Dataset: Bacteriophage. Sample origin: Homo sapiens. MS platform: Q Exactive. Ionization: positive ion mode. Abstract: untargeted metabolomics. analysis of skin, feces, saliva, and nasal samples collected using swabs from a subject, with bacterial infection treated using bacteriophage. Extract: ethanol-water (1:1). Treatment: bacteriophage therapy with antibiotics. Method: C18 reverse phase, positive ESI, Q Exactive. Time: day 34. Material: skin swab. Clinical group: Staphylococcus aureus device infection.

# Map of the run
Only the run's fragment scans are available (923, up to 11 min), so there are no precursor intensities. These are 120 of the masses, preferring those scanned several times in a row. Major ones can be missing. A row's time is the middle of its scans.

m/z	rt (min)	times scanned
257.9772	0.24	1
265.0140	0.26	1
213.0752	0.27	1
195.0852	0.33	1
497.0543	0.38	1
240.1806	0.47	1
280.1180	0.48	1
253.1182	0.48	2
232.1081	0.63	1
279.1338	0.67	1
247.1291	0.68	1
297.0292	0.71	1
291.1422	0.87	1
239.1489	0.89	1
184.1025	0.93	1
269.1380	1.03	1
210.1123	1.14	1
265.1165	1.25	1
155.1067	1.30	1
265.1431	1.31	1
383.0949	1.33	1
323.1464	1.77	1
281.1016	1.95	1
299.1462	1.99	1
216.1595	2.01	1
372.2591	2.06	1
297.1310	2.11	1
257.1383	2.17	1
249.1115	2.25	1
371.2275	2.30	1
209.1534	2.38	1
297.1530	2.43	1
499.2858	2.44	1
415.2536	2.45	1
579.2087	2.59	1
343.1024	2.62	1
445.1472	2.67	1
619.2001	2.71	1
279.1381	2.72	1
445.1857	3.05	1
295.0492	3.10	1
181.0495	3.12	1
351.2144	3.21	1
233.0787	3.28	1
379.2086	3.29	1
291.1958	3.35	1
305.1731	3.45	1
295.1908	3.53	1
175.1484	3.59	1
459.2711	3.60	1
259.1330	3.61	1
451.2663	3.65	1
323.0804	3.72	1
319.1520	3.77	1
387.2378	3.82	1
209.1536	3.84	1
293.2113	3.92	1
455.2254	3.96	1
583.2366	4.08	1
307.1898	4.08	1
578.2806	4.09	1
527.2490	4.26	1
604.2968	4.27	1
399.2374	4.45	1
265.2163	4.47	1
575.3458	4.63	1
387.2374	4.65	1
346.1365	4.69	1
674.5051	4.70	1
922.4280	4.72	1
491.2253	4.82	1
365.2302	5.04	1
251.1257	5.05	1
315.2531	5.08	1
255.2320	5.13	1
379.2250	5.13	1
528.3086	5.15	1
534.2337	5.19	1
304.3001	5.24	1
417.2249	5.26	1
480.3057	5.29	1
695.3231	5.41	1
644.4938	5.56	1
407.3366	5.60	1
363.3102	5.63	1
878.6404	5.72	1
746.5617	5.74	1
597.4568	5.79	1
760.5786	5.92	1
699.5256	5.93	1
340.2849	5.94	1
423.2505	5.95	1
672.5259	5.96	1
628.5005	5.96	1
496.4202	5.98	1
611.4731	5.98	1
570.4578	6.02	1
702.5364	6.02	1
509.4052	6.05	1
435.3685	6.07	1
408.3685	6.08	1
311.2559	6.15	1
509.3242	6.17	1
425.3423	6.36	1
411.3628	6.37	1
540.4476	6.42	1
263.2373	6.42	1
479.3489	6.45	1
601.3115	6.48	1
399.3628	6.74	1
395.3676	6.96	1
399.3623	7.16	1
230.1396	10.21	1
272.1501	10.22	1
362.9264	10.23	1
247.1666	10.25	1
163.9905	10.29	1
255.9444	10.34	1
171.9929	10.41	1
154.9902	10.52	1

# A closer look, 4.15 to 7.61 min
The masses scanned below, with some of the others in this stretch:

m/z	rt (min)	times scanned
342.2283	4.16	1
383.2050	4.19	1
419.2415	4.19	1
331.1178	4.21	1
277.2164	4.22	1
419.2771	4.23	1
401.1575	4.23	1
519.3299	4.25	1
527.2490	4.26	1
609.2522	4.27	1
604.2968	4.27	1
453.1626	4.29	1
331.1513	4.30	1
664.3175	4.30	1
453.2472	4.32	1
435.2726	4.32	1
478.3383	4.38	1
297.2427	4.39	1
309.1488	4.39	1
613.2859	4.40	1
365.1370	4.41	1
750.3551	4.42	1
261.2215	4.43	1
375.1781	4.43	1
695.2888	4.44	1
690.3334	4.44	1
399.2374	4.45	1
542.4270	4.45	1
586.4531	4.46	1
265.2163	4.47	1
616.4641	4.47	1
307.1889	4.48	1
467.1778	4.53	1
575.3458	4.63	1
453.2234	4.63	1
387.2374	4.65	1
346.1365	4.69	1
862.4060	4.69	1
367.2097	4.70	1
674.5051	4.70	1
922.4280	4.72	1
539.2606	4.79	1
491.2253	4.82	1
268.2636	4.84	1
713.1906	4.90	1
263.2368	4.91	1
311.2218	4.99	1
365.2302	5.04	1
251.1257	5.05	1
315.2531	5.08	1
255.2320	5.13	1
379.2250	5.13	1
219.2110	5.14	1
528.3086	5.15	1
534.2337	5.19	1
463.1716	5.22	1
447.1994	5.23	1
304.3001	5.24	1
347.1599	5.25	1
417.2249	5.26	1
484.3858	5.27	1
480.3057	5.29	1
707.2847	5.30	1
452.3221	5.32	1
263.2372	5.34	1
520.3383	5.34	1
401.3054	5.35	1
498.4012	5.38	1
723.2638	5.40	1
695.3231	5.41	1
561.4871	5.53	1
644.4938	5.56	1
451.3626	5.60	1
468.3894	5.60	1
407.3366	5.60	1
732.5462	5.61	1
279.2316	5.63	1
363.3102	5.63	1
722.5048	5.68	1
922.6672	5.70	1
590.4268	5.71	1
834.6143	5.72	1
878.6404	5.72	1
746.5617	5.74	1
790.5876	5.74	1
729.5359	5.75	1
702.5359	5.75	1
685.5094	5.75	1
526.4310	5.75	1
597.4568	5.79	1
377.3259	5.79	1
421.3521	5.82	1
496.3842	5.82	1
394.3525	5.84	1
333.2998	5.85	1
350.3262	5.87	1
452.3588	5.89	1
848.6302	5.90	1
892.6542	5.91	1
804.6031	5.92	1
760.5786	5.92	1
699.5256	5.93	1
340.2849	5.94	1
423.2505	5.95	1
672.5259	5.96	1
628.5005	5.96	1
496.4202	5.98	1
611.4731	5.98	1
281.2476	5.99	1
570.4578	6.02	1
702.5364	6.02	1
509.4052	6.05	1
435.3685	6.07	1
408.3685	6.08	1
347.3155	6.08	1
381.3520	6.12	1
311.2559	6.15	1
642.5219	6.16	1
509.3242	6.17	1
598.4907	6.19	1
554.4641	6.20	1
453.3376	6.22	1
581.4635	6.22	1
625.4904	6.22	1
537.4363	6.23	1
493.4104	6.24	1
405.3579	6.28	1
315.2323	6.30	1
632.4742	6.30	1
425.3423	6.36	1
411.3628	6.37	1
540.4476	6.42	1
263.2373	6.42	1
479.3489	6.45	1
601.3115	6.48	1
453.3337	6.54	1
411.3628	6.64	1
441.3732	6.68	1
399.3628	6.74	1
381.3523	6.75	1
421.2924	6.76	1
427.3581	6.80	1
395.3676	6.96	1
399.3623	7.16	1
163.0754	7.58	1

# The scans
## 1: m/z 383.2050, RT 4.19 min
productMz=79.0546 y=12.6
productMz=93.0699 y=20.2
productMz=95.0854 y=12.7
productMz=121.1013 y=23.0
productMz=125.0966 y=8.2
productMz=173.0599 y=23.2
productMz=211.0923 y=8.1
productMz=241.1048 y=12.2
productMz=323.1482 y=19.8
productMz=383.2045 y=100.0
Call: Ion formula probably C18H32NaO7+. The call may need more than this one scan. Confidence 0.60.
Structure candidates for C18H32O7 [M+Na]+, most likely first: Tributyl citrate, CCCCOC(=O)CC(O)(CC(=O)OCCCC)C(=O)OCCCC, p=0.43 | other, p=0.57
Peaks: 79.0546 C6H7+ | 93.0699 C7H9+ | 95.0854 C7H11+ | 121.1013 C9H13+ | 125.0966 C8H13O+ | 173.0599 C11H9O2+ | 241.1048 C10H18NaO5+ | 383.2045 C18H32NaO7+ (precursor)

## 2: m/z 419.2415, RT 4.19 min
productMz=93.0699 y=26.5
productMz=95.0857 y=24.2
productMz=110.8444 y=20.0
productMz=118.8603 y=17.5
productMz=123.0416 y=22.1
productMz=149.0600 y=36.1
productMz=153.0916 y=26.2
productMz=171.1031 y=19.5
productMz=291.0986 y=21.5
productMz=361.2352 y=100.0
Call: Ion formula probably C22H36NaO6+. This scan alone may not settle the call. Confidence 0.80.
Peaks: 93.0699 C7H9+ | 95.0857 C7H11+ | 123.0416 C5H8NaO2+ | 149.0600 C9H9O2+ | 153.0916 C9H13O2+ | 361.2352 C20H34NaO4+

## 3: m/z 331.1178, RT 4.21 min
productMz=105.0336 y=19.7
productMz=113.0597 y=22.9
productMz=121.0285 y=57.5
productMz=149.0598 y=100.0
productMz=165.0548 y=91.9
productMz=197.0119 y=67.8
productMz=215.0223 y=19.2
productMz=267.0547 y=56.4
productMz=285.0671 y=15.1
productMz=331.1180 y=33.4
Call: Likely formula C18H18O6 ([M+H]+, ion C18H19O6+). Confidence 0.70.
Structure candidates for C18H18O6 [M+H]+, most likely first: O=C(OCCOCCOC(=O)c1ccc(O)cc1)c1ccccc1 (in silico), p=0.09 | O=C(OCCOCCOC(=O)c1ccccc1O)c1ccccc1 (in silico), p=0.08 | other, p=0.83
Peaks: 105.0336 C7H5O+ | 113.0597 C6H9O2+ | 121.0285 C7H5O2+ | 149.0598 C9H9O2+ | 165.0548 C9H9O3+ | 331.1180 C18H19O6+ (precursor)

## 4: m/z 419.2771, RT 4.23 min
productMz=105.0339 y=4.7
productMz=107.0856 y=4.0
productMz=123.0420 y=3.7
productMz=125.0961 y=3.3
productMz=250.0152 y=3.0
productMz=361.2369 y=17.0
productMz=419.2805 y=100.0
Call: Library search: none. Tentative formulas, best first: C23H40NaO5+, score 0.14. Small ions: 125.0961 C8H13O+, 107.0856 C8H11+.

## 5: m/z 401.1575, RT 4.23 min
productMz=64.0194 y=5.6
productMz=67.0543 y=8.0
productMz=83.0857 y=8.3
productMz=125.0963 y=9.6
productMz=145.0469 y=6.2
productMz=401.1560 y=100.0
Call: Ion formula probably C20H26NaO7+. Confidence 0.69.
Peaks: 67.0543 C5H7+ | 83.0857 C6H11+ | 125.0963 C8H13O+ | 145.0469 C4H10NaO4+ | 401.1560 C20H26NaO7+ (precursor)

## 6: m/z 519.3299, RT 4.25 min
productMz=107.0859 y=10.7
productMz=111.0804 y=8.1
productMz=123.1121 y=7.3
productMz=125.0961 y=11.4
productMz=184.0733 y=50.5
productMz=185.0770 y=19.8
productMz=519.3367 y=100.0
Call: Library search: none. No formula scored well. Small ions: 125.0961 C8H13O+, 111.0804 C7H11O+, 107.0859 C8H11+.

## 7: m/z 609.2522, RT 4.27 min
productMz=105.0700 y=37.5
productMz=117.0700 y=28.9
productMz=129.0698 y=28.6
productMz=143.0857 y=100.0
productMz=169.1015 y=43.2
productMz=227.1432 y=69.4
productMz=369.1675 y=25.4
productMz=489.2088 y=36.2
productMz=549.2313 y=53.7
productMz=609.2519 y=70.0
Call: Likely formula C28H42O13 ([M+Na]+, ion C28H42NaO13+). Confidence 0.85.
Peaks: 105.0700 C8H9+ | 117.0700 C9H9+ | 129.0698 C10H9+ | 143.0857 C11H11+ | 169.1015 C13H13+ | 227.1432 C16H19O+ | 369.1675 C20H26NaO5+ | 489.2088 C24H34NaO9+ | 549.2313 C26H38NaO11+ | 609.2519 C28H42NaO13+ (precursor)

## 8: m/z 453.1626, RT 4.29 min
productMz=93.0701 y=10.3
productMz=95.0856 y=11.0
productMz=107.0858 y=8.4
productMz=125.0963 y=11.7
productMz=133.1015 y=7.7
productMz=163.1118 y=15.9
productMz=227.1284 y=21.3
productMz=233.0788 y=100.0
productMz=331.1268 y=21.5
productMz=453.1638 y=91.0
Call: Ion formula probably C22H26N2NaO7+. Confidence 0.54.
Peaks: 93.0701 C7H9+ | 95.0856 C7H11+ | 107.0858 C8H11+ | 125.0963 C8H13O+ | 133.1015 C10H13+ | 163.1118 C11H15O+ | 227.1284 C12H19O4+ | 233.0788 C11H14NaO4+ | 331.1268 C15H20N2NaO5+ | 453.1638 C22H26N2NaO7+ (precursor)

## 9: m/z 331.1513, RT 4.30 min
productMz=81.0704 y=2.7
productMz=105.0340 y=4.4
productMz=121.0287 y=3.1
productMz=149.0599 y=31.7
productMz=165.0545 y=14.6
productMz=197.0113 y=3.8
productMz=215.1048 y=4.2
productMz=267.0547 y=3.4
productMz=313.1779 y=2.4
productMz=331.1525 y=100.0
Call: Ion formula probably C17H24NaO5+. This scan alone may not settle the call. Confidence 0.81.
Peaks: 81.0704 C6H9+ | 105.0340 C7H5O+ | 121.0287 C7H5O2+ | 149.0599 C9H9O2+ | 165.0545 C9H9O3+ | 215.1048 C12H16NaO2+ | 331.1525 C17H24NaO5+ (precursor)

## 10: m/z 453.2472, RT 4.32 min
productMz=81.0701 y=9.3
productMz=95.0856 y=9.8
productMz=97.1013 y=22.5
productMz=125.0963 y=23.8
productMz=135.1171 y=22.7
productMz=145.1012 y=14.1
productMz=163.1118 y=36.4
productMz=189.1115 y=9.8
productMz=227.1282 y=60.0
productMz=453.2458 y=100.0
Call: Possibly a dimer of the ion at 227.1282. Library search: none. Tentative formulas, best first: C24H37O8+, score 0.23. Small ions: 163.1118 C11H15O+, 145.1012 C11H13+, 135.1171 C10H15+, 125.0963 C8H13O+, 97.1013 C7H13+, 95.0856 C7H11+, 81.0701 C6H9+.

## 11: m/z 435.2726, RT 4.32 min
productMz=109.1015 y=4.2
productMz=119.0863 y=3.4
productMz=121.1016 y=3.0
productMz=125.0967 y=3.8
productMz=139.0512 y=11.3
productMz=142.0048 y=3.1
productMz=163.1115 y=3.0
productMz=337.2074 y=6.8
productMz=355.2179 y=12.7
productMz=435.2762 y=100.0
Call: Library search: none. No formula scored well. Small ions: 163.1115 C11H15O+, 125.0967 C8H13O+, 121.1016 C9H13+, 109.1015 C8H13+.

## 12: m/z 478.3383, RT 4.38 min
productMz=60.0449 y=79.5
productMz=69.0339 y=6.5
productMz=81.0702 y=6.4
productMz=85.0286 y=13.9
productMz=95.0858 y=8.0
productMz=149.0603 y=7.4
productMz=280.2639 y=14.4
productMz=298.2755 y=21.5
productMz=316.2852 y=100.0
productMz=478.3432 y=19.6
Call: Tentatively the lipid HexCer 18:0;O2 (C24H47NO8, [M+H]+). Confidence 0.60.
Peaks: 60.0449 C2H6NO+ | 69.0339 C4H5O+ | 81.0702 C6H9+ | 85.0286 C4H5O2+ | 95.0858 C7H11+ | 149.0603 C9H9O2+ | 280.2639 C18H34NO+ | 298.2755 C18H36NO2+ | 316.2852 C18H38NO3+ | 478.3432 C24H48NO8+ (precursor)

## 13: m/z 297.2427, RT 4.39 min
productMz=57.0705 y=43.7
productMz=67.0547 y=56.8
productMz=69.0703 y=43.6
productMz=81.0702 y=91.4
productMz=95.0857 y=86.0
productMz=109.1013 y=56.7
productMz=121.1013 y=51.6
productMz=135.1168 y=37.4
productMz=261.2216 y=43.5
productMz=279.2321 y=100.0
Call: Tentatively the lipid FA 18:1;O2 (C18H34O4, [M+H-H2O]+). Confidence 0.54.
Peaks: 57.0705 C4H9+ | 67.0547 C5H7+ | 69.0703 C5H9+ | 81.0702 C6H9+ | 95.0857 C7H11+ | 109.1013 C8H13+ | 121.1013 C9H13+ | 135.1168 C10H15+ | 261.2216 C18H29O+ | 279.2321 C18H31O2+

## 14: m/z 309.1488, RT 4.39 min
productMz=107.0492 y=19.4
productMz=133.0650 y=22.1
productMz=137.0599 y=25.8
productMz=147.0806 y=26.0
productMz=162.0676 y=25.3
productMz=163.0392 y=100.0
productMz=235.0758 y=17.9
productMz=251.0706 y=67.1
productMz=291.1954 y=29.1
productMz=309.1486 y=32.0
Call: Ion formula probably C20H21O3+. Confidence 0.70.
Peaks: 107.0492 C7H7O+ | 133.0650 C9H9O+ | 137.0599 C8H9O2+ | 147.0806 C10H11O+ | 162.0676 C10H10O2+• | 163.0392 C9H7O3+ | 235.0758 C16H11O2+ | 251.0706 C16H11O3+ | 309.1486 C20H21O3+ (precursor)

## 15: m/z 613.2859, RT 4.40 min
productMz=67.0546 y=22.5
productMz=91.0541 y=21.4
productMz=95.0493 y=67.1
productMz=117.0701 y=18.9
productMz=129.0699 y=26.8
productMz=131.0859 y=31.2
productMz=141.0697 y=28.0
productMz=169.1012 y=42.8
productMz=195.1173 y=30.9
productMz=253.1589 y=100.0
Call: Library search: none. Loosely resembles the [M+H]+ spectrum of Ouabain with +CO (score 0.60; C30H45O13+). Tentative formulas, best first: C30H45O13+, score 0.86. Top candidate: [M+H]+ of C30H44O13. If C30H45O13+: peaks explained: 253.1589 C18H21O+, 195.1173 C15H15+, 169.1012 C13H13+, 141.0697 C11H9+, 131.0859 C10H11+, 129.0699 C10H9+, 117.0701 C9H9+, 95.0493 C6H7O+, 91.0541 C7H7+, 67.0546 C5H7+.

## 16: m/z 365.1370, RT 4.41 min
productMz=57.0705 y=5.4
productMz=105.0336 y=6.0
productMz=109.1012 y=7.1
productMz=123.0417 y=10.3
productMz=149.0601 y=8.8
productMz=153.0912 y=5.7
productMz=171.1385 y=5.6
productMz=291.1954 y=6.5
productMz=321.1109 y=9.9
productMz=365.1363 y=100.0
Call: Ion formula probably C20H22NaO5+. This scan alone may not settle the call. Confidence 0.69.
Peaks: 57.0705 C4H9+ | 105.0336 C7H5O+ | 109.1012 C8H13+ | 123.0417 C5H8NaO2+ | 149.0601 C9H9O2+ | 153.0912 C9H13O2+ | 321.1109 C18H18NaO4+ | 365.1363 C20H22NaO5+ (precursor)

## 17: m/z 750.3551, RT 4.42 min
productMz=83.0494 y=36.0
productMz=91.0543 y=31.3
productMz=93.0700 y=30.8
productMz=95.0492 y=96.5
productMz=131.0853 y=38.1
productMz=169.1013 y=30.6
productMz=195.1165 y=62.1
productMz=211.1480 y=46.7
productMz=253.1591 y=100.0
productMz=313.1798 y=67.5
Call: Likely formula C34H52O17 ([M+NH4]+, ion C34H56NO17+). Confidence 0.73.
Peaks: 83.0494 C5H7O+ | 91.0543 C7H7+ | 93.0700 C7H9+ | 95.0492 C6H7O+ | 131.0853 C10H11+ | 169.1013 C13H13+ | 195.1165 C15H15+ | 211.1480 C16H19+ | 253.1591 C18H21O+ | 313.1798 C20H25O3+

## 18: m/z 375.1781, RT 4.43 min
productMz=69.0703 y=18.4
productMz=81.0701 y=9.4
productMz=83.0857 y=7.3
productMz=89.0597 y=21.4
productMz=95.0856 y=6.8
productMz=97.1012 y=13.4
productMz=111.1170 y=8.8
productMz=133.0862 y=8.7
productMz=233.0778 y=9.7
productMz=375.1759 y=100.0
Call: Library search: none. Tentative formulas, best first: C19H28NaO6+, score 0.16. Small ions: 133.0862 C6H13O3+, 111.1170 C8H15+, 97.1012 C7H13+, 95.0856 C7H11+, 89.0597 C4H9O2+, 83.0857 C6H11+, 81.0701 C6H9+, 69.0703 C5H9+.

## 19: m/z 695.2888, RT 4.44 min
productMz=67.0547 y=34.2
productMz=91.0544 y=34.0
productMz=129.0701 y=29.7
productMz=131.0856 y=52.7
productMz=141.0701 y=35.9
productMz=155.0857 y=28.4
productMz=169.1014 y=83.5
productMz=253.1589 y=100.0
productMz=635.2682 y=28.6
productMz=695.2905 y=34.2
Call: Likely formula C32H48O15 ([M+Na]+, ion C32H48NaO15+). Another ion of the same compound would help confirm this. Confidence 0.76.
Peaks: 67.0547 C5H7+ | 91.0544 C7H7+ | 129.0701 C10H9+ | 131.0856 C10H11+ | 141.0701 C11H9+ | 155.0857 C12H11+ | 169.1014 C13H13+ | 253.1589 C18H21O+ | 635.2682 C30H44NaO13+ | 695.2905 C32H48NaO15+ (precursor)

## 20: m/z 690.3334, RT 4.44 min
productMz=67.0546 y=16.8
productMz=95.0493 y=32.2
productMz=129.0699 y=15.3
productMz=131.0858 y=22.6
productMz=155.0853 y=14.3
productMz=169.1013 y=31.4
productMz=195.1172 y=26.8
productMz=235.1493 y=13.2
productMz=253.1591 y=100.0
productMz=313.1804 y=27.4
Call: Appears at about the same time as scan 19, and the two masses fit one molecule, C32H48O15, as [M+Na]+ there and [M+NH4]+ here. The ion is then C32H52NO15+.
Peaks: 67.0546 C5H7+ | 95.0493 C6H7O+ | 129.0699 C10H9+ | 131.0858 C10H11+ | 155.0853 C12H11+ | 169.1013 C13H13+ | 195.1172 C15H15+ | 235.1493 C18H19+ | 253.1591 C18H21O+ | 313.1804 C20H25O3+

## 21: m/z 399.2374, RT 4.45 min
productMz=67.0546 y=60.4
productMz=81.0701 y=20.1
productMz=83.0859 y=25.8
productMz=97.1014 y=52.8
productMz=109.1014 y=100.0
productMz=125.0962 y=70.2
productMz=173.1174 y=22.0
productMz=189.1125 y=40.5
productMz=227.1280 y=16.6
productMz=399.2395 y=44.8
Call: Likely formula C21H34O7 ([M+H]+, ion C21H35O7+). Confidence 0.71.
Peaks: 67.0546 C5H7+ | 81.0701 C6H9+ | 83.0859 C6H11+ | 97.1014 C7H13+ | 109.1014 C8H13+ | 125.0962 C8H13O+ | 173.1174 C9H17O3+ | 189.1125 C9H17O4+ | 227.1280 C12H19O4+ | 399.2395 C21H35O7+ (precursor)

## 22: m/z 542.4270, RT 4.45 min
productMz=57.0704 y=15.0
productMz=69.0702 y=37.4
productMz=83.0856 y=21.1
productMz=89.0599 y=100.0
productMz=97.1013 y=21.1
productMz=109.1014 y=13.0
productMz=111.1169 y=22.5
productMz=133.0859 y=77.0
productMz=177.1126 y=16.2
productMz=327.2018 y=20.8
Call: Likely formula C27H56O9 ([M+NH4]+, ion C27H60NO9+). Confidence 0.97.
Structure candidates for C27H56O9 [M+NH4]+, most likely first: CCCCCCCCCCCC(O)COCCOCCOCCOCCOCCOCCOCCO (in silico), p=0.09 | CCCCCCCCCCCCOCOCCOCCOCCOCCOCCOCCOCCO, p=0.05 | other, p=0.86
Peaks: 57.0704 C4H9+ | 69.0702 C5H9+ | 83.0856 C6H11+ | 89.0599 C4H9O2+ | 97.1013 C7H13+ | 109.1014 C8H13+ | 111.1169 C8H15+ | 133.0859 C6H13O3+ | 177.1126 C8H17O4+ | 327.2018 C14H31O8+

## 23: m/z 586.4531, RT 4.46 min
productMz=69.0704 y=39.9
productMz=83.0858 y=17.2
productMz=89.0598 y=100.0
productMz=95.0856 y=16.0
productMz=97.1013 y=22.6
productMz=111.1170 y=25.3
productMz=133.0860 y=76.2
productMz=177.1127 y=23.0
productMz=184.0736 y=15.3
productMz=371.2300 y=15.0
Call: Likely formula C29H60O10 ([M+NH4]+, ion C29H64NO10+). Confidence 0.99.
Structure candidates for C29H60O10 [M+NH4]+, most likely first: CCCCCCCCCCCC(O)COCCOCCOCCOCCOCCOCCOCCOCCO (in silico), p=0.11 | CCCCCCCCCCCOCCOCCOCCOCCOCCOCCOCCOCCOCCO, p=0.05 | other, p=0.84
Peaks: 69.0704 C5H9+ | 83.0858 C6H11+ | 89.0598 C4H9O2+ | 95.0856 C7H11+ | 97.1013 C7H13+ | 111.1170 C8H15+ | 133.0860 C6H13O3+ | 177.1127 C8H17O4+

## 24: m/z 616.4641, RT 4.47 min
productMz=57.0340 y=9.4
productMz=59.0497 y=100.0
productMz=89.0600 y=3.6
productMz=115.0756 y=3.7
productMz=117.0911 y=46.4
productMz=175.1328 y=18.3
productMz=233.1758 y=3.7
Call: [M+NH4]+ of C30H62O11, probably PPG (10), CC(O)COC(C)COC(C)COC(C)COC(C)COC(C)COC(C)COC(C)COC(C)COC(C)CO. Confidence 0.81.
Structure candidates for C30H62O11 [M+NH4]+, most likely first: PPG (10), CC(O)COC(C)COC(C)COC(C)COC(C)COC(C)COC(C)COC(C)COC(C)COC(C)CO, p=0.81 | CC(O)COC(C)COC(C)COC(C)COC(C)COCC(C)OCC(C)OCC(C)OCC(C)OCC(C)O, p=0.06 | other, p=0.13
Peaks: 57.0340 C3H5O+ | 59.0497 C3H7O+ | 117.0911 C6H13O2+ | 175.1328 C9H19O3+

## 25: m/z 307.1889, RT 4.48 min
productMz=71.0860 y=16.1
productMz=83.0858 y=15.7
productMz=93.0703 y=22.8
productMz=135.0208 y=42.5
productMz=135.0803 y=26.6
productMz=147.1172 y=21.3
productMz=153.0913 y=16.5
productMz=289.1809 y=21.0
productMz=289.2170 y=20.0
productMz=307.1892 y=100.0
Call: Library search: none. No formula scored well. Small ions: 153.0913 C9H13O2+, 147.1172 C11H15+, 135.0803 C9H11O+, 93.0703 C7H9+, 83.0858 C6H11+, 71.0860 C5H11+.

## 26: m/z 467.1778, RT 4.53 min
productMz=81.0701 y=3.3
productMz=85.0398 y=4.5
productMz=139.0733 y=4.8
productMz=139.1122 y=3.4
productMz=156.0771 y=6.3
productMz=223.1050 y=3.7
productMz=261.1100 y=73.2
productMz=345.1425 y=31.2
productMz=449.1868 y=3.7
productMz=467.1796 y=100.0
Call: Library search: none. No formula scored well. Small ions: 156.0771 C6H10N3O2+, 85.0398 C3H5N2O+.

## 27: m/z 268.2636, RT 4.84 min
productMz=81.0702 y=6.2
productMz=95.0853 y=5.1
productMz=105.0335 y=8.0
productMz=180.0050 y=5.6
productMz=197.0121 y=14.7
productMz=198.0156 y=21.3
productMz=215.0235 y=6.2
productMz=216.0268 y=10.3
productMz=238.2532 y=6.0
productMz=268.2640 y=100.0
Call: Ion formula probably C17H34NO+. The call may need more than this one scan.

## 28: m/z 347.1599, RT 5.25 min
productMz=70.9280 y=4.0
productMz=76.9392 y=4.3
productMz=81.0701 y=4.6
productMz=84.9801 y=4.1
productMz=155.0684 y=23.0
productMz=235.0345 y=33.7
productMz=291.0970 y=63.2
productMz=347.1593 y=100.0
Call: Likely formula C14H29O6P ([M+Na]+, ion C14H29NaO6P+). Confidence 0.97.
Structure candidates for C14H29O6P [M+Na]+, most likely first: CCCCOC(=O)COP(=O)(OCCCC)OCCCC (in silico), p=0.17 | other, p=0.83
Peaks: 81.0701 C6H9+ | 155.0684 C6H12NaO3+ | 235.0345 C6H13NaO6P+ | 291.0970 C10H21NaO6P+ | 347.1593 C14H29NaO6P+ (precursor)

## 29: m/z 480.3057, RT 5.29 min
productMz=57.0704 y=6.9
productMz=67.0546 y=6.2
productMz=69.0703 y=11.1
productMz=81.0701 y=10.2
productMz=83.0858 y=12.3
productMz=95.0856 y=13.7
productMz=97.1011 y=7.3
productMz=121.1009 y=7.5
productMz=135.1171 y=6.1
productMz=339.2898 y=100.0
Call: Ion formula probably C23H43N3NaO6+. Another ion of the same compound would help confirm this. Confidence 0.52.
Peaks: 57.0704 C4H9+ | 67.0546 C5H7+ | 69.0703 C5H9+ | 81.0701 C6H9+ | 83.0858 C6H11+ | 95.0856 C7H11+ | 97.1011 C7H13+ | 121.1009 C9H13+ | 135.1171 C10H15+ | 339.2898 C21H39O3+

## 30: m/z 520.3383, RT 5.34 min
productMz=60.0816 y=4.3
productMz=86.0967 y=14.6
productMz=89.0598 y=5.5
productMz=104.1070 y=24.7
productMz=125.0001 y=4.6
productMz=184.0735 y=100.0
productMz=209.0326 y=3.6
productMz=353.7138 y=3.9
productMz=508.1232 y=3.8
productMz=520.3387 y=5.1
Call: [M+H]+ of LPC 18:2, C26H50NO7P (rule-based lipid annotation).
Peaks: 60.0816 C3H10N+ | 86.0967 C5H12N+ | 104.1070 C5H14NO+ | 125.0001 C2H6O4P+ | 184.0735 C5H15NO4P+ | 520.3387 C26H51NO7P+ (precursor)

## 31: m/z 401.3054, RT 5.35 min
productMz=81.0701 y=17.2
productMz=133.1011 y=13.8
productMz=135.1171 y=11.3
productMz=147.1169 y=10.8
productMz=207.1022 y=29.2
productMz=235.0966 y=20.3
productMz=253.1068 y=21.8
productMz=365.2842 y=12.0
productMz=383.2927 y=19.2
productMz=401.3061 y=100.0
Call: Ion formula C26H41O3+; adduct and structure open. Confidence 0.93.
Structure candidates for C26H40O3 [M+H]+, most likely first: CCC(=O)CCC(C)C1CCC2C3C(=O)C=C4CC(O)CCC4(C)C3CCC12C (in silico), p=0.10 | CC=C1C(=O)C2C(CCC3(C)C(C(C)CCC=O)CCC23)C2(C)CCC(O)CC12, p=0.06 | Inecalcitol, CC(CC#CC(C)(C)O)C1CCC2C(=CC=C3CC(O)CC(O)C3)CCCC21C, p=0.03 | other, p=0.81
Peaks: 81.0701 C6H9+ | 133.1011 C10H13+ | 135.1171 C10H15+ | 147.1169 C11H15+ | 207.1022 C12H15O3+ | 365.2842 C26H37O+ | 401.3061 C26H41O3+ (precursor)

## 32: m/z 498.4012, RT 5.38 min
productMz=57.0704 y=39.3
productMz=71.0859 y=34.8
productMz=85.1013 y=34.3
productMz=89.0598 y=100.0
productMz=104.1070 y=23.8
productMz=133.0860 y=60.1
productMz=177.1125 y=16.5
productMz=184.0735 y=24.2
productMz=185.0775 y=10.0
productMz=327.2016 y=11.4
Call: Ion formula C25H56NO8+; adduct and structure open. Confidence 0.99.
Peaks: 57.0704 C4H9+ | 71.0859 C5H11+ | 85.1013 C6H13+ | 89.0598 C4H9O2+ | 133.0860 C6H13O3+ | 177.1125 C8H17O4+ | 327.2016 C14H31O8+

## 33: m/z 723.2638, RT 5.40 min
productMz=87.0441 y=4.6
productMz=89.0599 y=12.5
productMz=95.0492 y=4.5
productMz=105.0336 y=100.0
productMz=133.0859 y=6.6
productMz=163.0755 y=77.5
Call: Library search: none. Tentative formulas, best first: C38H43O14+, score 0.58. Top candidate: [M+H]+ of C38H42O14. If C38H43O14+: fragment formulas: 163.0755 C10H11O2+, 133.0859 C6H13O3+, 105.0336 C7H5O+, 95.0492 C6H7O+, 89.0599 C4H9O2+, 87.0441 C4H7O2+.

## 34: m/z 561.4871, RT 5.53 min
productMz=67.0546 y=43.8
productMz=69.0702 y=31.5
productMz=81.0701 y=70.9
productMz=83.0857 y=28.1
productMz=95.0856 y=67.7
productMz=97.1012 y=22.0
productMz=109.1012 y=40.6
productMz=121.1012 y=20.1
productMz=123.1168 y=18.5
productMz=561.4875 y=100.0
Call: Ion formula C36H65O4+; adduct and structure open. Confidence 1.00.
Peaks: 67.0546 C5H7+ | 69.0702 C5H9+ | 81.0701 C6H9+ | 83.0857 C6H11+ | 95.0856 C7H11+ | 97.1012 C7H13+ | 109.1012 C8H13+ | 121.1012 C9H13+ | 123.1168 C9H15+ | 561.4875 C36H65O4+ (precursor)

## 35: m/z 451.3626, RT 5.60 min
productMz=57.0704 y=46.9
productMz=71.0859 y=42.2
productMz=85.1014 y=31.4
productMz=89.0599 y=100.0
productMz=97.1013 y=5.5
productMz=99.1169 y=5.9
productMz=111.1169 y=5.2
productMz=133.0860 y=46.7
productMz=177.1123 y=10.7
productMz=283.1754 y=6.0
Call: Ion formula C24H51O7+; adduct and structure open. Confidence 1.00.
Peaks: 57.0704 C4H9+ | 71.0859 C5H11+ | 85.1014 C6H13+ | 97.1013 C7H13+ | 99.1169 C7H15+ | 111.1169 C8H15+ | 283.1754 C12H27O7+

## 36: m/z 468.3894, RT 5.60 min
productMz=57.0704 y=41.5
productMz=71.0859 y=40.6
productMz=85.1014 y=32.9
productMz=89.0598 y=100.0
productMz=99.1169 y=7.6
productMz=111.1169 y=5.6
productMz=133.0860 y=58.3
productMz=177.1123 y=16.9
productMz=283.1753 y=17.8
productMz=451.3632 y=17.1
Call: [M+NH4]+ of C24H50O7; a weak lead is Hexaethylene glycol monododecyl ether, CCCCCCCCCCCCOCCOCCOCCOCCOCCOCCO or something close to it. Confidence 0.57.
Peaks: 57.0704 C4H9+ | 71.0859 C5H11+ | 85.1014 C6H13+ | 99.1169 C7H15+ | 111.1169 C8H15+ | 283.1753 C12H27O7+ | 451.3632 C24H51O7+

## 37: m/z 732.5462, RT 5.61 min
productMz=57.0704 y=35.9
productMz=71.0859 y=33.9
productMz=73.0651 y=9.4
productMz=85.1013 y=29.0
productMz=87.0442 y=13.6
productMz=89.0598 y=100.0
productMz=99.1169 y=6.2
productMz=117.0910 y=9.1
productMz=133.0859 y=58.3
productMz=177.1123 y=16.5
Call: Likely formula C36H74O13 ([M+NH4]+, ion C36H78NO13+). Confidence 0.91.
Structure candidates for C36H74O13 [M+NH4]+, most likely first: CCCCCCCCCCCCOCCOCCOCCOCCOCCOCCOCCOCCOCCOCCOCCOCCO, p=0.46 | other, p=0.54
Peaks: 57.0704 C4H9+ | 71.0859 C5H11+ | 73.0651 C4H9O+ | 85.1013 C6H13+ | 87.0442 C4H7O2+ | 89.0598 C4H9O2+ | 99.1169 C7H15+ | 117.0910 C6H13O2+ | 133.0859 C6H13O3+ | 177.1123 C8H17O4+

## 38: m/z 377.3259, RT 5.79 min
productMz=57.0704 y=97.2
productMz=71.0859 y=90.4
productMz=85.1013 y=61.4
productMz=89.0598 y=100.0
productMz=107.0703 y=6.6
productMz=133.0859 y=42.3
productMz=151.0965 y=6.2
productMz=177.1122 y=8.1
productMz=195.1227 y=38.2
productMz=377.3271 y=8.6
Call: Ion formula C21H45O5+; adduct and structure open. Confidence 1.00.
Peaks: 57.0704 C4H9+ | 71.0859 C5H11+ | 85.1013 C6H13+ | 107.0703 C4H11O3+ | 151.0965 C6H15O4+ | 195.1227 C8H19O5+ | 377.3271 C21H45O5+ (precursor)

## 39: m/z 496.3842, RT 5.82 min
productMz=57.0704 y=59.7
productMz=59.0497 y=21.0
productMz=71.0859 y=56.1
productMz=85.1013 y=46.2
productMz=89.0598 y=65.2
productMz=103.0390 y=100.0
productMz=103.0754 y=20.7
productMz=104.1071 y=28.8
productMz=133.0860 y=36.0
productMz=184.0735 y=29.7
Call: Ion formula C25H54NO8+; adduct and structure open. Confidence 0.99.
Peaks: 57.0704 C4H9+ | 59.0497 C3H7O+ | 71.0859 C5H11+ | 85.1013 C6H13+ | 89.0598 C4H9O2+ | 103.0390 C4H7O3+ | 103.0754 C5H11O2+ | 133.0860 C6H13O3+

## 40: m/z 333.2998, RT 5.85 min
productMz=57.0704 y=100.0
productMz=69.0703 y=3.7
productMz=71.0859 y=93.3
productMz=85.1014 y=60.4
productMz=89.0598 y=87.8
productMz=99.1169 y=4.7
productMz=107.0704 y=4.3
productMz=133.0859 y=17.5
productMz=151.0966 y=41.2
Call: Ion formula C19H41O4+; adduct and structure open. Confidence 1.00.
Peaks: 57.0704 C4H9+ | 71.0859 C5H11+ | 85.1014 C6H13+ | 99.1169 C7H15+ | 107.0704 C4H11O3+ | 151.0966 C6H15O4+

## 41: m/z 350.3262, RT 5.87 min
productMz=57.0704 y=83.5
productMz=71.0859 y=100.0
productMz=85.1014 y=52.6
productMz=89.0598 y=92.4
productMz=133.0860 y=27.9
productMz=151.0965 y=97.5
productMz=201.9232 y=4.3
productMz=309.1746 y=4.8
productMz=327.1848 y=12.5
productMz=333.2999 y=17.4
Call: [M+NH4]+ of C19H40O4; a weak lead is 2-[2-(2-tridecoxyethoxy)ethoxy]ethanol, CCCCCCCCCCCCCOCCOCCOCCO or something close to it. Confidence 0.58.
Peaks: 57.0704 C4H9+ | 71.0859 C5H11+ | 85.1014 C6H13+ | 151.0965 C6H15O4+ | 333.2999 C19H41O4+

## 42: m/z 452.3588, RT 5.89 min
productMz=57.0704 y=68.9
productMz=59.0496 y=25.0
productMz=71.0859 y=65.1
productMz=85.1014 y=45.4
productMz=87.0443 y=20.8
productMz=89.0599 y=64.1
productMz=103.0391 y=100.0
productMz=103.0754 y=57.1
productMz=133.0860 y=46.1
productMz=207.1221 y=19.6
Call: Likely formula C23H46O7 ([M+NH4]+, ion C23H50NO7+). Confidence 0.98.
Peaks: 57.0704 C4H9+ | 59.0496 C3H7O+ | 71.0859 C5H11+ | 85.1014 C6H13+ | 87.0443 C4H7O2+ | 89.0599 C4H9O2+ | 103.0391 C4H7O3+ | 103.0754 C5H11O2+ | 133.0860 C6H13O3+ | 207.1221 C9H19O5+

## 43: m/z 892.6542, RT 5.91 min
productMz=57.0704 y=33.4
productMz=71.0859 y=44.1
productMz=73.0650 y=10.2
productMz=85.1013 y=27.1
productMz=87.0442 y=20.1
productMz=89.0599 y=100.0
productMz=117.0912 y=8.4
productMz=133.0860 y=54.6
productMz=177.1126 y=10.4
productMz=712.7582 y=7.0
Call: Likely formula C44H90O16 ([M+NH4]+, ion C44H94NO16+). Confidence 0.92.
Peaks: 57.0704 C4H9+ | 71.0859 C5H11+ | 73.0650 C4H9O+ | 85.1013 C6H13+ | 87.0442 C4H7O2+ | 89.0599 C4H9O2+ | 117.0912 C6H13O2+ | 133.0860 C6H13O3+ | 177.1126 C8H17O4+

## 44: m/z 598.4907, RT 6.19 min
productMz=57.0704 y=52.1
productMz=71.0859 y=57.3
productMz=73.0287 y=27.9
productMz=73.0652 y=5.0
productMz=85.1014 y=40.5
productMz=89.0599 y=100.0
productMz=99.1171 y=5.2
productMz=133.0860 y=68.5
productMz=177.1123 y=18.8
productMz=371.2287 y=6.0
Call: [M+NH4]+ of C31H64O9; a weak lead is CCCCCCCCCCCCCCCOCCOCCOCCOCCOCCOCCOCCOCCO or something close to it. Confidence 0.65. Class: Organooxygen compounds.
Peaks: 57.0704 C4H9+ | 71.0859 C5H11+ | 73.0287 C3H5O2+ | 73.0652 C4H9O+ | 85.1014 C6H13+ | 99.1171 C7H15+ | 371.2287 C16H35O9+

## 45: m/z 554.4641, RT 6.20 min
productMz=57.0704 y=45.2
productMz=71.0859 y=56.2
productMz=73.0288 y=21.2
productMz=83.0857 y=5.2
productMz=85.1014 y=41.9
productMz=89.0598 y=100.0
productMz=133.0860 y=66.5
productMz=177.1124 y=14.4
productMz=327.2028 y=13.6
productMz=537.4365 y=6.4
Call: [M+NH4]+ of C29H60O8; a weak lead is CCCCCCCCCCCCCCCOCCOCCOCCOCCOCCOCCOCCO or something close to it. Confidence 0.65. Class: Organooxygen compounds.
Peaks: 57.0704 C4H9+ | 71.0859 C5H11+ | 73.0288 C3H5O2+ | 83.0857 C6H11+ | 85.1014 C6H13+ | 327.2028 C14H31O8+ | 537.4365 C29H61O8+

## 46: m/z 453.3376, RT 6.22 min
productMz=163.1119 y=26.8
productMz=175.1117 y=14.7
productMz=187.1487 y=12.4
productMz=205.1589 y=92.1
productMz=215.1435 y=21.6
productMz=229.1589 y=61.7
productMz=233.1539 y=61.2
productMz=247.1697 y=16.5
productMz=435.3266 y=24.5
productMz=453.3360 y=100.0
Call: Ion formula C30H45O3+; adduct and structure open. Confidence 0.92.
Peaks: 163.1119 C11H15O+ | 175.1117 C12H15O+ | 187.1487 C14H19+ | 205.1589 C14H21O+ | 215.1435 C15H19O+ | 229.1589 C16H21O+ | 233.1539 C15H21O2+ | 247.1697 C16H23O2+ | 435.3266 C30H43O2+ | 453.3360 C30H45O3+ (precursor)

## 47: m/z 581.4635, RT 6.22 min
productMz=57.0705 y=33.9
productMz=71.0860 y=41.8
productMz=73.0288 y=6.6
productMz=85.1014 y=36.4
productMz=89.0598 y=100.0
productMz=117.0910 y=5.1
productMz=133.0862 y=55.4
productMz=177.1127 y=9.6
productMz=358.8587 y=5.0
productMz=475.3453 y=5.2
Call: Appears at about the same time as scan 44, and together they fit one molecule, C31H64O9, as [M+NH4]+ there and [M+H]+ here. So this ion is probably C31H65O9+.
Peaks: 57.0705 C4H9+ | 71.0860 C5H11+ | 73.0288 C3H5O2+ | 85.1014 C6H13+ | 117.0910 C6H13O2+

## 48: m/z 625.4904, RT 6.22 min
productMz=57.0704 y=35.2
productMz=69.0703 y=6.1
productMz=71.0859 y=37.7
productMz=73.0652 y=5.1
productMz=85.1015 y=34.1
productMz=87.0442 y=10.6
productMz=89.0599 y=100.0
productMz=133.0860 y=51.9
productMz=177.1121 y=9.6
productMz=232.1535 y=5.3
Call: Ion formula C33H69O10+; adduct and structure open. Confidence 0.99. Class: Organooxygen compounds.
Peaks: 57.0704 C4H9+ | 69.0703 C5H9+ | 71.0859 C5H11+ | 73.0652 C4H9O+ | 85.1015 C6H13+ | 87.0442 C4H7O2+ | 89.0599 C4H9O2+ | 133.0860 C6H13O3+ | 177.1121 C8H17O4+

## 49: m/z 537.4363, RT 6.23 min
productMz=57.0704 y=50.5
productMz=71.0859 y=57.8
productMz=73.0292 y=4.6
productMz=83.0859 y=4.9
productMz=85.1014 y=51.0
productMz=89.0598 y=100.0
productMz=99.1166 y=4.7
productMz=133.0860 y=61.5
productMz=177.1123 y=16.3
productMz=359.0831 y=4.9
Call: Elutes with scan 45, and the two masses fit one molecule, C29H60O8, as [M+NH4]+ there and [M+H]+ here. That would make the ion C29H61O8+.
Structure candidates for C29H60O8 [M+H]+, most likely first: CCCCCCCCCCCCCCCOCCOCCOCCOCCOCCOCCOCCO, p=0.47 | CC(C)CCCC(C)CCCC(C)CCOCCOCCOCCOCCOCCOCCOCCO, p=0.04 | other, p=0.49
Peaks: 57.0704 C4H9+ | 71.0859 C5H11+ | 73.0292 C3H5O2+ | 83.0859 C6H11+ | 85.1014 C6H13+ | 99.1166 C7H15+

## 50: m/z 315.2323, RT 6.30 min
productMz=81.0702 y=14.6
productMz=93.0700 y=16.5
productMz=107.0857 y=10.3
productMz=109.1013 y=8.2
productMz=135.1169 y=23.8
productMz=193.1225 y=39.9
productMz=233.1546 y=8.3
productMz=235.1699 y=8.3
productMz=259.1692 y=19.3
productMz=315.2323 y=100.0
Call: Likely formula C21H30O2 ([M+H]+, ion C21H31O2+). Confidence 0.93.
Structure candidates for C21H30O2 [M+H]+, most likely first: delta9-Tetrahydrocannabinol, CCCCCc1cc(O)c2c(c1)OC(C)(C)C1CCC(C)=CC21, p=0.20 | Cannabidiol, C=C(C)C1CCC(C)=CC1c1c(O)cc(CCCCC)cc1O, p=0.19 | Isotetrahydrocannabinol, C=C(C)C1CCC2(C)CC1c1c(O)cc(CCCCC)cc1O2, p=0.04 | C=C(C)C1CCC=C(C)C1c1c(O)cc(CCCCC)cc1O, p=0.04 | CC=CC1CCC(C)=CC1c1c(O)cc(CCCCC)cc1O, p=0.04 | other, p=0.49
Peaks: 81.0702 C6H9+ | 93.0700 C7H9+ | 107.0857 C8H11+ | 109.1013 C8H13+ | 135.1169 C10H15+ | 193.1225 C12H17O2+ | 233.1546 C15H21O2+ | 235.1699 C15H23O2+ | 259.1692 C17H23O2+ | 315.2323 C21H31O2+ (precursor)

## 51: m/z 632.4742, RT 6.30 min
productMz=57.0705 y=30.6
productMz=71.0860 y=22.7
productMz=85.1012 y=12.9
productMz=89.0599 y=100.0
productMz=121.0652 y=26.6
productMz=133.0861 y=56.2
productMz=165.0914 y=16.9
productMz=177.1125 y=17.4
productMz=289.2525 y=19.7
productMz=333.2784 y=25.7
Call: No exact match. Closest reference: Nonoxynol-9, CCCCCCCCCc1ccc(OCCOCCOCCOCCOCCOCCOCCOCCOCCO)cc1 ([M+NH4]+ 634.4525), shifted by -1.9793 (+CH2 -O). Likely C34H62O9, observed as [M+NH4]+. The scaffold is a hypothesis.
Peaks: 57.0705 C4H9+ | 71.0860 C5H11+ | 85.1012 C6H13+ | 121.0652 C8H9O+ | 165.0914 C10H13O2+ | 289.2525 C20H33O+ | 333.2784 C22H37O2+

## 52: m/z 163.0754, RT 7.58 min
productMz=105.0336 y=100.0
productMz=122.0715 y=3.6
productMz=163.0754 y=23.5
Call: Likely formula C10H10O2 ([M+H]+, ion C10H11O2+). This scan alone may not settle the call. Confidence 0.83.
Structure candidates for C10H10O2 [M+H]+, most likely first: Benzoylacetone, CC(=O)CC(=O)c1ccccc1, p=0.29 | Allyl benzoate, C=CCOC(=O)c1ccccc1, p=0.19 | 1-(7-methoxycyclohepta-1,3,4,6-tetraen-1-yl)ethanone, COC1=CC=C=CC=C1C(C)=O, p=0.09 | other, p=0.43
Peaks: 105.0336 C7H5O+ | 163.0754 C10H11O2+ (precursor)

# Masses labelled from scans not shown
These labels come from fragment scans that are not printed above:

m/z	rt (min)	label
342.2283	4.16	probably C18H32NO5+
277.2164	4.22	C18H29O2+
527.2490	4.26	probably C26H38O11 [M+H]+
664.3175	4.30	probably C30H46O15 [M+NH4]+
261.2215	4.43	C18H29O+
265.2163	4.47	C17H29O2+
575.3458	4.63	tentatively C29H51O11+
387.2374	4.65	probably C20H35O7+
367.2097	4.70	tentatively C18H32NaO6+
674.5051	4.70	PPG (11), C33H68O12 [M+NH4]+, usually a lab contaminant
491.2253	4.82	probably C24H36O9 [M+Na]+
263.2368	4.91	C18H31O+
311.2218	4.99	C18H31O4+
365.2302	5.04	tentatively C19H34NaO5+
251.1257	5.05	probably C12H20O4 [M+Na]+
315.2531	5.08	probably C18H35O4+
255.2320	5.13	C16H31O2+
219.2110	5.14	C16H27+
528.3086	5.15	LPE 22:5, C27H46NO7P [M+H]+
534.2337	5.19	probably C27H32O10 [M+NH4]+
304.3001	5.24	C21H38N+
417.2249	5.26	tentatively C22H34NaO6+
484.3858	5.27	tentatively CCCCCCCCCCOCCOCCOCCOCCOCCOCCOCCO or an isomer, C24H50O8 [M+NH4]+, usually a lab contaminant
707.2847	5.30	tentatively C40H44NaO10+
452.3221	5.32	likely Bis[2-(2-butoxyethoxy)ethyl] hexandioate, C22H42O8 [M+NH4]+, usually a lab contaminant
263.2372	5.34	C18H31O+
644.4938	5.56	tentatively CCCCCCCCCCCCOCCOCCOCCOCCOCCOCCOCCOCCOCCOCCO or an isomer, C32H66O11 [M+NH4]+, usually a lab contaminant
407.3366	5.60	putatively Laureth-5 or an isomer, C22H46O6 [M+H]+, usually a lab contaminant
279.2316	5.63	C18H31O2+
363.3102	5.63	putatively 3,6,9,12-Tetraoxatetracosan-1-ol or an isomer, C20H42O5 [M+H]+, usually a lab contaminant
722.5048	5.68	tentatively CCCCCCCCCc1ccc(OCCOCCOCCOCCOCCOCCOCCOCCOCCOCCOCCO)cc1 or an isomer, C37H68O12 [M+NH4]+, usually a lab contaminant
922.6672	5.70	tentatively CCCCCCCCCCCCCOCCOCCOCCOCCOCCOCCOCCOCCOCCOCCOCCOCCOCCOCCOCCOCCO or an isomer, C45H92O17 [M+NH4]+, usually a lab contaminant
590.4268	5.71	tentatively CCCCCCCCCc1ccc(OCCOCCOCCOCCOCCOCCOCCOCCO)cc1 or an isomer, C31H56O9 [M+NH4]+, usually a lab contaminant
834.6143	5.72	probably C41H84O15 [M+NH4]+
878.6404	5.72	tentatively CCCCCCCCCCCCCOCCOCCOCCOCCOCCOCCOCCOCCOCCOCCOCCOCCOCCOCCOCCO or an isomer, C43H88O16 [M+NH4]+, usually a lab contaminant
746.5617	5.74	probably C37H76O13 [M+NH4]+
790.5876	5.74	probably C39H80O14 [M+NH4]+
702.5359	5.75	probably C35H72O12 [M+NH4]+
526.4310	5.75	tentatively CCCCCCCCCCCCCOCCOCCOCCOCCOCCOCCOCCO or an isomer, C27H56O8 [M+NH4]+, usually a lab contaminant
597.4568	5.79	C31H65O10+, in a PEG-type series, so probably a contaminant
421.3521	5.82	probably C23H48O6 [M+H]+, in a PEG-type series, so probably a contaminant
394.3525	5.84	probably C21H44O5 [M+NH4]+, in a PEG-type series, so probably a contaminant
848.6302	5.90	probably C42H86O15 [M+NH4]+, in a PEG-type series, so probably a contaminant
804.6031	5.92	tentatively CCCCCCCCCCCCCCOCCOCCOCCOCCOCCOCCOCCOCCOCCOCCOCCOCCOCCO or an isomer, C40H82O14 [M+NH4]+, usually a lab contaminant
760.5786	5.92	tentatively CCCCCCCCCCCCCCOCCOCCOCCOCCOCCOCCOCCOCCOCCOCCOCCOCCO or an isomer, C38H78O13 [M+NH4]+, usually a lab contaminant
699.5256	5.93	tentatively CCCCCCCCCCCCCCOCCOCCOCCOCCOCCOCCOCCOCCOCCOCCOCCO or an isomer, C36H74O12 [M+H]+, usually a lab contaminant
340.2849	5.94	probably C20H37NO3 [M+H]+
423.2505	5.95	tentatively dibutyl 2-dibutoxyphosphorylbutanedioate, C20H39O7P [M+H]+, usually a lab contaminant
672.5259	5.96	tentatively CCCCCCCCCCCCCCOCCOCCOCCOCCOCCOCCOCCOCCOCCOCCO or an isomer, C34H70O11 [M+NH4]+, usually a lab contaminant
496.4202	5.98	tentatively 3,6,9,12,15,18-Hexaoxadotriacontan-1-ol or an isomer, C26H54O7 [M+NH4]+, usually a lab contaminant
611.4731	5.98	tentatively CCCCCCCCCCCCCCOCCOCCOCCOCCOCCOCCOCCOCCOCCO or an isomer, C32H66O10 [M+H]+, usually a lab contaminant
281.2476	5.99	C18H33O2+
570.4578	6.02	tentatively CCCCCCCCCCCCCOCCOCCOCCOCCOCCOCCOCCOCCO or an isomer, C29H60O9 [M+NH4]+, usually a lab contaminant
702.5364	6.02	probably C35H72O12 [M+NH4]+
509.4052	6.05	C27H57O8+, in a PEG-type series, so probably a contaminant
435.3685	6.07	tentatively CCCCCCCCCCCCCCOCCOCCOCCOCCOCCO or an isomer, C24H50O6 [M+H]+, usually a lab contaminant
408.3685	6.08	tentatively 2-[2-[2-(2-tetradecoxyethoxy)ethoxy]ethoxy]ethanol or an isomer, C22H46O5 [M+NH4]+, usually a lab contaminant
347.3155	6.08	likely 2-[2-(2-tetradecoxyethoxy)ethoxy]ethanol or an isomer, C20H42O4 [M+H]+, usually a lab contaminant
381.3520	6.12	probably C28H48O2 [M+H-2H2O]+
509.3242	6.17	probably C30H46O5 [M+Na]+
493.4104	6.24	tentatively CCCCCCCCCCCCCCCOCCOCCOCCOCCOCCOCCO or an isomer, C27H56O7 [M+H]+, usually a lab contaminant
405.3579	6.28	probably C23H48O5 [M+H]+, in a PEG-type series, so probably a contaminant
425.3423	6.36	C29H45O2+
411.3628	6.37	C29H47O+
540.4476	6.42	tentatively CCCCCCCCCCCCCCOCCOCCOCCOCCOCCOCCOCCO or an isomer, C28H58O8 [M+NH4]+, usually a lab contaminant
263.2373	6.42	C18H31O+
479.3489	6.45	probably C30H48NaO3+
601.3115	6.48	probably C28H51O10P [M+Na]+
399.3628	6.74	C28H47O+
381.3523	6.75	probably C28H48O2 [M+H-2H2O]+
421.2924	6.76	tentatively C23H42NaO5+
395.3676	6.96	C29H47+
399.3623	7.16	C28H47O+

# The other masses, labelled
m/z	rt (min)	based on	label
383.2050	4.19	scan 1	tentatively C18H32NaO7+
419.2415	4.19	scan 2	tentatively C22H36NaO6+
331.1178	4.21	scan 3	probably C18H18O6 [M+H]+
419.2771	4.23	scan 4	unknown
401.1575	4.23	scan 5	tentatively C20H26NaO7+
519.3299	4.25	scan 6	unknown
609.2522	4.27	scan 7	probably C28H42O13 [M+Na]+
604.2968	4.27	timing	probably [M+NH4]+ of the molecule that gives 609.2522 (C28H42O13)
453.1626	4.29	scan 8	tentatively C22H26N2NaO7+
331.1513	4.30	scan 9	tentatively C17H24NaO5+
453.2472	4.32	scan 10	unknown
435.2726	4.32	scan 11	unknown
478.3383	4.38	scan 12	tentatively HexCer 18:0;O2, C24H47NO8 [M+H]+
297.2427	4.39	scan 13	tentatively FA 18:1;O2, C18H34O4 [M+H-H2O]+
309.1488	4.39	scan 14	tentatively C20H21O3+
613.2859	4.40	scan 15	unknown
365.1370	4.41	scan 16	tentatively C20H22NaO5+
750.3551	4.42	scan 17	probably C34H52O17 [M+NH4]+
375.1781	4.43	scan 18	unknown
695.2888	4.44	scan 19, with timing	probably [M+Na]+ of the molecule that gives 690.3334 (C32H48O15)
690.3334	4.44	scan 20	probably C32H48O15 [M+NH4]+
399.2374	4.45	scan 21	probably C21H34O7 [M+H]+
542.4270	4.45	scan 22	probably C27H56O9 [M+NH4]+
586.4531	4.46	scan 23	probably C29H60O10 [M+NH4]+
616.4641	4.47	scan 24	likely PPG (10), C30H62O11 [M+NH4]+, usually a lab contaminant
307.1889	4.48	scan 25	unknown
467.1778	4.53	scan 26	unknown
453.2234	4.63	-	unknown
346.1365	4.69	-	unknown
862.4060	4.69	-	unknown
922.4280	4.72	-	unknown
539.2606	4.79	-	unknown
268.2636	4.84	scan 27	tentatively C17H34NO+
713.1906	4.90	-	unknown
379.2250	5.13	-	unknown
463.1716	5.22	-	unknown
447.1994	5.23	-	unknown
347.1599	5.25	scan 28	probably C14H29O6P [M+Na]+
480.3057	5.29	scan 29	tentatively C23H43N3NaO6+
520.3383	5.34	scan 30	LPC 18:2, C26H50NO7P [M+H]+
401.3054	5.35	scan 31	C26H41O3+
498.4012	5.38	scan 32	C25H56NO8+
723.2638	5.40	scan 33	unknown
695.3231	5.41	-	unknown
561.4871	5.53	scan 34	C36H65O4+
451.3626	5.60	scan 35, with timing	probably [M+H]+ of the molecule that gives 468.3894 (tentatively Hexaethylene glycol monododecyl ether or an isomer), usually a lab contaminant
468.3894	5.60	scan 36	tentatively Hexaethylene glycol monododecyl ether or an isomer, C24H50O7 [M+NH4]+, usually a lab contaminant
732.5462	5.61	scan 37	probably C36H74O13 [M+NH4]+, in a PEG-type series, so probably a contaminant
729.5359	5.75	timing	probably [M+H]+ of the molecule that gives 746.5617 (C37H76O13)
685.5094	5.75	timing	probably [M+H]+ of the molecule that gives 702.5359 (C35H72O12)
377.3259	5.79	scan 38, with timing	probably [M+H]+ of the molecule that gives 394.3525 (C21H44O5), in a PEG-type series, so probably a contaminant
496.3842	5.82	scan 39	C25H54NO8+
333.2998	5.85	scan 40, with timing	probably [M+H]+ of the molecule that gives 350.3262 (tentatively 2-[2-(2-tridecoxyethoxy)ethoxy]ethanol or an isomer), usually a lab contaminant
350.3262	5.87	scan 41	tentatively 2-[2-(2-tridecoxyethoxy)ethoxy]ethanol or an isomer, C19H40O4 [M+NH4]+, usually a lab contaminant
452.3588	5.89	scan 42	probably C23H46O7 [M+NH4]+
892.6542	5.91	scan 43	probably C44H90O16 [M+NH4]+, in a PEG-type series, so probably a contaminant
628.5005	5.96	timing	probably [M+NH4]+ of the molecule that gives 611.4731 (tentatively CCCCCCCCCCCCCCOCCOCCOCCOCCOCCOCCOCCOCCOCCO or an isomer), usually a lab contaminant
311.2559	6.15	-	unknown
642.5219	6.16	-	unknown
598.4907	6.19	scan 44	tentatively CCCCCCCCCCCCCCCOCCOCCOCCOCCOCCOCCOCCOCCO or an isomer, C31H64O9 [M+NH4]+, usually a lab contaminant
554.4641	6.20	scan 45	tentatively CCCCCCCCCCCCCCCOCCOCCOCCOCCOCCOCCOCCO or an isomer, C29H60O8 [M+NH4]+, usually a lab contaminant
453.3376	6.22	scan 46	C30H45O3+
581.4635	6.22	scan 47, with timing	probably [M+H]+ of the molecule that gives 598.4907 (tentatively CCCCCCCCCCCCCCCOCCOCCOCCOCCOCCOCCOCCOCCO or an isomer), usually a lab contaminant
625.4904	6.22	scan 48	C33H69O10+, in a PEG-type series, so probably a contaminant
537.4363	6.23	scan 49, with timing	probably [M+H]+ of the molecule that gives 554.4641 (tentatively CCCCCCCCCCCCCCCOCCOCCOCCOCCOCCOCCOCCO or an isomer), usually a lab contaminant
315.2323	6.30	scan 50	probably C21H30O2 [M+H]+
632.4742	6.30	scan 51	probably C34H62O9 [M+NH4]+
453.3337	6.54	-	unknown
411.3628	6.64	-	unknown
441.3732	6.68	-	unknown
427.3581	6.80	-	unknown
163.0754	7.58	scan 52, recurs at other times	probably C10H10O2 [M+H]+ (perhaps background, or a peak's tail)

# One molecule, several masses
- At 4.27 min, 2 masses probably come from one molecule, C28H42O13: 609.2522 [M+Na]+ and 604.2968 [M+NH4]+.
- At 4.44 min, 2 masses probably come from one molecule, C32H48O15: 690.3334 [M+NH4]+ and 695.2888 [M+Na]+.
- At 5.60 min, 2 masses probably come from one molecule, tentatively Hexaethylene glycol monododecyl ether or an isomer (C24H50O7), usually a lab contaminant: 468.3894 [M+NH4]+ and 451.3626 [M+H]+.
- At 5.74 min, 2 masses probably come from one molecule, C37H76O13: 746.5617 [M+NH4]+ and 729.5359 [M+H]+.
- At 5.75 min, 2 masses probably come from one molecule, C35H72O12: 702.5359 [M+NH4]+ and 685.5094 [M+H]+.
- At 5.84 min, 2 masses probably come from one molecule, C21H44O5, in a PEG-type series, so probably a contaminant: 394.3525 [M+NH4]+ and 377.3259 [M+H]+.
- At 5.87 min, 2 masses probably come from one molecule, tentatively 2-[2-(2-tridecoxyethoxy)ethoxy]ethanol or an isomer (C19H40O4), usually a lab contaminant: 350.3262 [M+NH4]+ and 333.2998 [M+H]+.
- At 5.98 min, 2 masses probably come from one molecule, tentatively CCCCCCCCCCCCCCOCCOCCOCCOCCOCCOCCOCCOCCOCCO or an isomer (C32H66O10), usually a lab contaminant: 611.4731 [M+H]+ and 628.5005 [M+NH4]+.
- At 6.19 min, 2 masses probably come from one molecule, tentatively CCCCCCCCCCCCCCCOCCOCCOCCOCCOCCOCCOCCOCCO or an isomer (C31H64O9), usually a lab contaminant: 598.4907 [M+NH4]+ and 581.4635 [M+H]+.
- At 6.20 min, 2 masses probably come from one molecule, tentatively CCCCCCCCCCCCCCCOCCOCCOCCOCCOCCOCCOCCO or an isomer (C29H60O8), usually a lab contaminant: 554.4641 [M+NH4]+ and 537.4363 [M+H]+.